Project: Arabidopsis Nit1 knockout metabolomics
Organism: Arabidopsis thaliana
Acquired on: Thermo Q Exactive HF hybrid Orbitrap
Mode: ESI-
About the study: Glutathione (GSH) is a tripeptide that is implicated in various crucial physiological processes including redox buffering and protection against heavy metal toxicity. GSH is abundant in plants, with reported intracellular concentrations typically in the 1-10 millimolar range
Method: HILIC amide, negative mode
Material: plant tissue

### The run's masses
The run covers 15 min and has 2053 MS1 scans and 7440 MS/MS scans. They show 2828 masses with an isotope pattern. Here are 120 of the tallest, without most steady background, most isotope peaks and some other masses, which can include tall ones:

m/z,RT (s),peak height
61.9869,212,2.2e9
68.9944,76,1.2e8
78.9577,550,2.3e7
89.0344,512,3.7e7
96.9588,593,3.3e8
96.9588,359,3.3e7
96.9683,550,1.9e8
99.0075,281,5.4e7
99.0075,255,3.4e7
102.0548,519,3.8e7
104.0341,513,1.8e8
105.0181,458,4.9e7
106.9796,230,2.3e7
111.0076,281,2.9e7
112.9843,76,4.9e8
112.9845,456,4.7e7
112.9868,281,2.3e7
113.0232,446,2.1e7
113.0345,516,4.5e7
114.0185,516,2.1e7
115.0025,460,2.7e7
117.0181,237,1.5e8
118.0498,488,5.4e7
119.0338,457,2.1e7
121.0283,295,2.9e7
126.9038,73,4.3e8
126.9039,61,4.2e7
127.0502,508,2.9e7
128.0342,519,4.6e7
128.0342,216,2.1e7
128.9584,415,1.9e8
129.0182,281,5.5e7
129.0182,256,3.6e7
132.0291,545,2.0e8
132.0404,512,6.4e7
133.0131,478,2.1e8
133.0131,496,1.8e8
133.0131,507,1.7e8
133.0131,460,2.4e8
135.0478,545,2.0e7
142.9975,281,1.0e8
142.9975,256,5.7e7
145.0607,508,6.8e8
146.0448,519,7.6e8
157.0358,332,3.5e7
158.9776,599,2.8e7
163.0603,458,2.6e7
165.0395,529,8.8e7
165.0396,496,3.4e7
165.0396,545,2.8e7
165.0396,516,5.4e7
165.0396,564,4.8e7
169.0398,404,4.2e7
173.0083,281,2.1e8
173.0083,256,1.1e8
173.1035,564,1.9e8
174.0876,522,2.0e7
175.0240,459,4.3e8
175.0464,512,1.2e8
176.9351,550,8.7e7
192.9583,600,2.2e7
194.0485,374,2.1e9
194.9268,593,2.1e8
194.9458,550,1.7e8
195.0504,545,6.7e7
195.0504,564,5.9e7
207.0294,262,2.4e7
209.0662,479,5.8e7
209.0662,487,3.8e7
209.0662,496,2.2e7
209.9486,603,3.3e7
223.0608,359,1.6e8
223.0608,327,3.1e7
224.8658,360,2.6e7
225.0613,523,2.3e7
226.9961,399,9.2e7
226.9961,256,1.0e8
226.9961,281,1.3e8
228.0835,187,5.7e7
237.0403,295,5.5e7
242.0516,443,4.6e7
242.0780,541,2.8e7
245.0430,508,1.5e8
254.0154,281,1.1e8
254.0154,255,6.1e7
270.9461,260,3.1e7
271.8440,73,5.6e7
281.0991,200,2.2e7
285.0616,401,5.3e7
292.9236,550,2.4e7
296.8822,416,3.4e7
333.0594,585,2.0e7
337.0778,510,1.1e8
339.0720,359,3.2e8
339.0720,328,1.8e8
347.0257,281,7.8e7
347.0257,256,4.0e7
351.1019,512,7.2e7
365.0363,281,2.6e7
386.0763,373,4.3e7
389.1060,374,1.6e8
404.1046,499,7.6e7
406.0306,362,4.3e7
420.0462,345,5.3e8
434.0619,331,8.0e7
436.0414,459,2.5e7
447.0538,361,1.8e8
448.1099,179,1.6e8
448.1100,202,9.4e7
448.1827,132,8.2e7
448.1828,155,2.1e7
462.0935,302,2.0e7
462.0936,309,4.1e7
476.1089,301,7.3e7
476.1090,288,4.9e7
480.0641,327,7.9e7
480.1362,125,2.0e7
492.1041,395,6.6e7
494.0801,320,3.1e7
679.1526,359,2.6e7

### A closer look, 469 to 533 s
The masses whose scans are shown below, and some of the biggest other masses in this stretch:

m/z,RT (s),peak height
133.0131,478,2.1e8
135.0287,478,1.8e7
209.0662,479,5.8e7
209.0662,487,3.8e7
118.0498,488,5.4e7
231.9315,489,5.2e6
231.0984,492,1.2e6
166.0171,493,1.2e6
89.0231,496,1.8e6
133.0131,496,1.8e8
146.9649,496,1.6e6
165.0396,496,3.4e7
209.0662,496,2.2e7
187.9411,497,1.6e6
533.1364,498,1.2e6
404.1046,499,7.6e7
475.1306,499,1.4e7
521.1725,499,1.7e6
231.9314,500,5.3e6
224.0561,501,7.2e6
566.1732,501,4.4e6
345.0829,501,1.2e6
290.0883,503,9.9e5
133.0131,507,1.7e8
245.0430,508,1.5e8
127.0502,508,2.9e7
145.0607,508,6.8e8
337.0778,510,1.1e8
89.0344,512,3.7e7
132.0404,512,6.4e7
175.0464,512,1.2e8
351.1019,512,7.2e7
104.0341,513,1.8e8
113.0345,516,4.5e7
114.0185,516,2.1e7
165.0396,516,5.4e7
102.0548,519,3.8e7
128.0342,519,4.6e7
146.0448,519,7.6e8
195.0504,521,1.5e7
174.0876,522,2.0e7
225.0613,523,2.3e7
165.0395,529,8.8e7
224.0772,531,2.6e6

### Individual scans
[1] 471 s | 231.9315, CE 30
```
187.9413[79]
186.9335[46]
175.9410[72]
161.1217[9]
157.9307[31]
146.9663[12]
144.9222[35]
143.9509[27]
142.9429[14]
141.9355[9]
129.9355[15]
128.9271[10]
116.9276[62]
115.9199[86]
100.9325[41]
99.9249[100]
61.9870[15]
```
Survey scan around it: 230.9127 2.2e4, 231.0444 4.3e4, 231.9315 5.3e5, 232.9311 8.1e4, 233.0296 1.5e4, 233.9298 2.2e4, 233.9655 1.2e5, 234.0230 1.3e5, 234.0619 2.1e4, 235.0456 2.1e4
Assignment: Likely inorganic or metal-containing ion. (p = 0.80)

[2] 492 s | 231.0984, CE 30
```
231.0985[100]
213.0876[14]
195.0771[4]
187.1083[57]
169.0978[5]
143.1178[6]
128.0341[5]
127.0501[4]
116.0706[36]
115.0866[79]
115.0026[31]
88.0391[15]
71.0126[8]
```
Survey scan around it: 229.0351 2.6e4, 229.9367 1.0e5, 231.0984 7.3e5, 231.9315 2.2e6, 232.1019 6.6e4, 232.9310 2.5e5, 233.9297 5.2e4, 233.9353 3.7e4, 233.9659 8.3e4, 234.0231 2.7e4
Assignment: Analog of Val-Glu (CC(C)C(N)C(=O)NC(CCC(=O)O)C(=O)O); mass difference -14.0157, -CH2. That gives C9H16N2O5 ([M-H]-). Treat the relationship as a lead only.
Assigned peaks:
  231.0985 C9H15N2O5- (precursor)
  187.1083 C8H15N2O3- (loss of CO2)
  169.0978 C8H13N2O2- (loss of CH2O3)
  143.1178 C7H15N2O- (loss of C2O4)
  128.0341 C5H6NO3-
  116.0706 C5H10NO2-
  115.0866 C5H11N2O-
  88.0391 C3H6NO2-

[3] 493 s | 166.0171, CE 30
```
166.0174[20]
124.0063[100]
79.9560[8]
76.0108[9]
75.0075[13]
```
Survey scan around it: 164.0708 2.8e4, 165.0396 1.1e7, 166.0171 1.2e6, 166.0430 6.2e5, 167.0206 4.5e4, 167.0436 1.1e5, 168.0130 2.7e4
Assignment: Composition C4H8NO4S-; not identified further. (p = 0.98).
Assigned peaks:
  166.0174 C4H8NO4S- (precursor)
  124.0063 C2H6NO3S- (loss of C2H2O)
  75.0075 C2H3O3- (loss of C2H5NOS)

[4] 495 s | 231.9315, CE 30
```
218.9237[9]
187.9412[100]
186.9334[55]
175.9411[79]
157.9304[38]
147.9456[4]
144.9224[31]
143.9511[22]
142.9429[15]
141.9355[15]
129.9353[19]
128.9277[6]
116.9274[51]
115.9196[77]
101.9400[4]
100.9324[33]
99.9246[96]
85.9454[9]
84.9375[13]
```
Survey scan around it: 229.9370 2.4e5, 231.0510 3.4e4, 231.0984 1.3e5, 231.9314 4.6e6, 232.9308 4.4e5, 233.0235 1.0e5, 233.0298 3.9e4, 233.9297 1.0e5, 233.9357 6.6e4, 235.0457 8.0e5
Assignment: Likely inorganic or metal-containing ion. (p = 0.80)

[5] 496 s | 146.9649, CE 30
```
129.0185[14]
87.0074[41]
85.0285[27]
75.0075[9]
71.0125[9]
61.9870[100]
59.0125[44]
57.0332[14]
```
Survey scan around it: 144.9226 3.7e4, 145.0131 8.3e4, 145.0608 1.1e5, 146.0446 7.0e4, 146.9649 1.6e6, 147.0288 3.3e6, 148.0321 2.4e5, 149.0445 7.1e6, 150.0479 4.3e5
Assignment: Unknown. The spectrum may be mixed.

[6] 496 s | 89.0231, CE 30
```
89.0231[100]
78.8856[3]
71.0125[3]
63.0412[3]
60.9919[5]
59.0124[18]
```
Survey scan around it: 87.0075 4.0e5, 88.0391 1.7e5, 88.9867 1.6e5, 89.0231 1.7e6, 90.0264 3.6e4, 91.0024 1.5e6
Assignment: Losses from the precursor: H2O to 71.0125, C2H4 to 60.9919, CH2O to 59.0124. Fragments with one fitting formula: 71.0125 C3H3O2-, 59.0124 C2H3O2-.

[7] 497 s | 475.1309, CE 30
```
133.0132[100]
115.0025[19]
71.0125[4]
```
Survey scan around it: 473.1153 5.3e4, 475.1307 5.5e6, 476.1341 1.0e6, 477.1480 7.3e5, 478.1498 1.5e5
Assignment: Ion formula probably C16H27O16-. (p = 0.51).
Assigned peaks:
  133.0132 C4H5O5-
  115.0025 C4H3O4-
  71.0125 C3H3O2-

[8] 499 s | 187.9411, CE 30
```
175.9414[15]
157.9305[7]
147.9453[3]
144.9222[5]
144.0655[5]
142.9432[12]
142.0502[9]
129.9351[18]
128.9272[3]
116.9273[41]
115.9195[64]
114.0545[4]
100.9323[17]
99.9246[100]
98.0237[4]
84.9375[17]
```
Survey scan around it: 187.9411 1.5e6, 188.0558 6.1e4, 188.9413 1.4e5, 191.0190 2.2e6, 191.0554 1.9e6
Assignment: Likely inorganic or metal-containing ion. (p = 0.80)

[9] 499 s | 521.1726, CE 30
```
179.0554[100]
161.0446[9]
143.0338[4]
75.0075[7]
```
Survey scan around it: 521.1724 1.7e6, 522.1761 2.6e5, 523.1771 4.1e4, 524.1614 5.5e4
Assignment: Ion formula probably C18H33O17-. (p = 0.67).
Assigned peaks:
  179.0554 C6H11O6-
  161.0446 C6H9O5-
  75.0075 C2H3O3-

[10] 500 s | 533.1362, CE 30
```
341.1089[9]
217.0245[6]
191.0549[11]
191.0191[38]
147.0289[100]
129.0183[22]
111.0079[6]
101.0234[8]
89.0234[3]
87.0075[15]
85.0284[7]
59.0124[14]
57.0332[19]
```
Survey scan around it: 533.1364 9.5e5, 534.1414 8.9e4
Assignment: C18H29O18-; most likely C18H30O18 as [M-H]-. No structure assigned. (p = 0.86).
Assigned peaks:
  191.0549 C7H11O6-
  191.0191 C6H7O7-
  147.0289 C5H7O5-
  129.0183 C5H5O4-
  111.0079 C5H3O3-
  101.0234 C4H5O3-
  87.0075 C3H3O3-
  85.0284 C4H5O2-
  59.0124 C2H3O2-
  57.0332 C3H5O-

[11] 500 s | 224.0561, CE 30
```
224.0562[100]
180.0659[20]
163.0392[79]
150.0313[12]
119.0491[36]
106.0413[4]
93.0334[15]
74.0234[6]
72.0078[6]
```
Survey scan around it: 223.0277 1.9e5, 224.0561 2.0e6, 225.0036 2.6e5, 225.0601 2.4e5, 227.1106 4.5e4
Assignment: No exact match. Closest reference: Tyrosine, NC(Cc1ccc(O)cc1)C(=O)O ([M-H]- 180.0666), shifted by +43.9898 (+CO2). That gives C10H11NO5 ([M-H]-). Suggests a carboxyl group added. The scaffold is a hypothesis.
Assigned peaks:
  224.0562 C10H10NO5- (precursor)
  180.0659 C9H10NO3- (loss of CO2)
  163.0392 C9H7O3- (loss of CH3NO2)
  150.0313 C8H6O3-•
  119.0491 C8H7O-
  93.0334 C6H5O-
  74.0234 C2H4NO2-
  72.0078 C2H2NO2-

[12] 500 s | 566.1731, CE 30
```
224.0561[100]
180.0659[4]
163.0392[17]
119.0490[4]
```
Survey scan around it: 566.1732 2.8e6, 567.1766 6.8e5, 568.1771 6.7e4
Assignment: No annotation.

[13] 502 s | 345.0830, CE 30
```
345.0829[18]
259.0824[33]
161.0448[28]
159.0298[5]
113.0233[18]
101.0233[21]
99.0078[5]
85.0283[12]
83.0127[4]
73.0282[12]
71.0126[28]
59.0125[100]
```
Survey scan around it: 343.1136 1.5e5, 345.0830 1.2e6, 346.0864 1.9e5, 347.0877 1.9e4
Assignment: Composition C14H17O10-; not identified further. (p = 0.95).
Assigned peaks:
  345.0829 C14H17O10- (precursor)
  161.0448 C6H9O5-
  113.0233 C5H5O3-
  101.0233 C4H5O3-
  99.0078 C4H3O3-
  85.0283 C4H5O2-
  73.0282 C3H5O2-
  71.0126 C3H3O2-
  59.0125 C2H3O2-

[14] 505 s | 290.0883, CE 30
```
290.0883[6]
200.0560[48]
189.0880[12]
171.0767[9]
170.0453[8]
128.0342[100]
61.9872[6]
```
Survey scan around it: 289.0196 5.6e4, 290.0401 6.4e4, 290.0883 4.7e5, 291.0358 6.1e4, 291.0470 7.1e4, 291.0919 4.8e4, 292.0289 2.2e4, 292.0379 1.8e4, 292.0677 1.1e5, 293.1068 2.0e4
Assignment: C11H16NO8-; most likely C11H17NO8 as [M-H]-. No structure assigned. (p = 0.95).
Assigned peaks:
  290.0883 C11H16NO8- (precursor)
  170.0453 C7H8NO4-
  128.0342 C5H6NO3-
Structure candidates for C11H17NO8 [M-H]-, most likely first:
  O=C(O)C1CCC(=O)N1CC1(O)OCC(O)C(O)C1O, p=20%
  N-Fructosyl pyroglutamate, O=C(O)C1CCC(=O)N1CC1(O)OC(CO)C(O)C1O, p=15%
  O=C(CN1C(=O)CCC1C(=O)O)C(O)C(O)C(O)CO, p=9%
  O=CC(O)C(O)C(O)C(O)COC(=O)C1CCC(=O)N1, p=3%
  none of these, p=53%

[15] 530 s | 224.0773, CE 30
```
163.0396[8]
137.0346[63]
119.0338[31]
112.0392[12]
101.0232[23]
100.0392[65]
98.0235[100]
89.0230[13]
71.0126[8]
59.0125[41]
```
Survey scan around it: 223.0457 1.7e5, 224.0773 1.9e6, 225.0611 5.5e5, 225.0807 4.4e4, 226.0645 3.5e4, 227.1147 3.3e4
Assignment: [M+HCOO]-, C6H13NO5, NC(C=O)C(O)C(O)C(O)CO, 2-amino-3,4,5,6-tetrahydroxyhexanal [level 2].
Assigned peaks:
  119.0338 C4H7O4- (*C(O)C(O)C(O)CO)
  112.0392 C5H6NO2-
  101.0232 C4H5O3-
  100.0392 C4H6NO2-
  98.0235 C4H4NO2-
  89.0230 C3H5O3-
  71.0126 C3H3O2-
  59.0125 C2H3O2-

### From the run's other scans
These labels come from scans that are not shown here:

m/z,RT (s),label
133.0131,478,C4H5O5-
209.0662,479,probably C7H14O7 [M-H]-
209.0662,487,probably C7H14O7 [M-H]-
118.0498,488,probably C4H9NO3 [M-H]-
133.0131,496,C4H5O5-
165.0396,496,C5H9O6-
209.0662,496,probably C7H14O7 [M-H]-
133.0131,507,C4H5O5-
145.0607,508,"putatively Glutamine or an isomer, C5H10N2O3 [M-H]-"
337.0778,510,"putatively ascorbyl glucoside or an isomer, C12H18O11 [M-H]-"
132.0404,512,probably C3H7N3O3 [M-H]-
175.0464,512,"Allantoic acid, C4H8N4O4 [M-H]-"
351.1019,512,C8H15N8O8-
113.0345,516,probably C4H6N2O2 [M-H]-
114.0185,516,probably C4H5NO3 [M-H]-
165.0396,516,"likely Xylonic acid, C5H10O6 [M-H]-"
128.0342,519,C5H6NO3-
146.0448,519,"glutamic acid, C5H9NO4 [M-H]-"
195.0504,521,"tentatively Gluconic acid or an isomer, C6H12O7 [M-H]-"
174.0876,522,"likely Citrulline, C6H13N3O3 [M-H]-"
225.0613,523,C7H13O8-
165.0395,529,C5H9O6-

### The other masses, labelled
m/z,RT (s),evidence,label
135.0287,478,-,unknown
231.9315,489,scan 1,probably an inorganic or metal-containing ion
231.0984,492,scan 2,probably C9H16N2O5 [M-H]-
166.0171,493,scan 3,C4H8NO4S-
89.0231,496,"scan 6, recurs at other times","unknown (perhaps background, or a peak's tail)"
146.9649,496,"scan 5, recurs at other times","unknown (perhaps background, or a peak's tail)"
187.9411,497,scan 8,probably an inorganic or metal-containing ion
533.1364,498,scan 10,probably C18H30O18 [M-H]-
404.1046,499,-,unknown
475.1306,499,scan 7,tentatively C16H27O16-
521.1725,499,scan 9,tentatively C18H33O17-
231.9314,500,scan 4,probably an inorganic or metal-containing ion
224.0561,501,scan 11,probably C10H11NO5 [M-H]-
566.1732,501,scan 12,unknown
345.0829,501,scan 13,C14H17O10-
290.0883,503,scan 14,probably C11H17NO8 [M-H]-
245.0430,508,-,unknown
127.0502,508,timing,probably [M-H-H2O]- of the molecule that gives 145.0607 (putatively Glutamine or an isomer)
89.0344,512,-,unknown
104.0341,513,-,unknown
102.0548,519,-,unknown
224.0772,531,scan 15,"putatively 2-amino-3,4,5,6-tetrahydroxyhexanal, C6H13NO5 [M+HCOO]-"

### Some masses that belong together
- At 508 s, 2 masses probably come from one molecule, putatively Glutamine or an isomer (C5H10N2O3): 145.0607 [M-H]- and 127.0502 [M-H-H2O]-.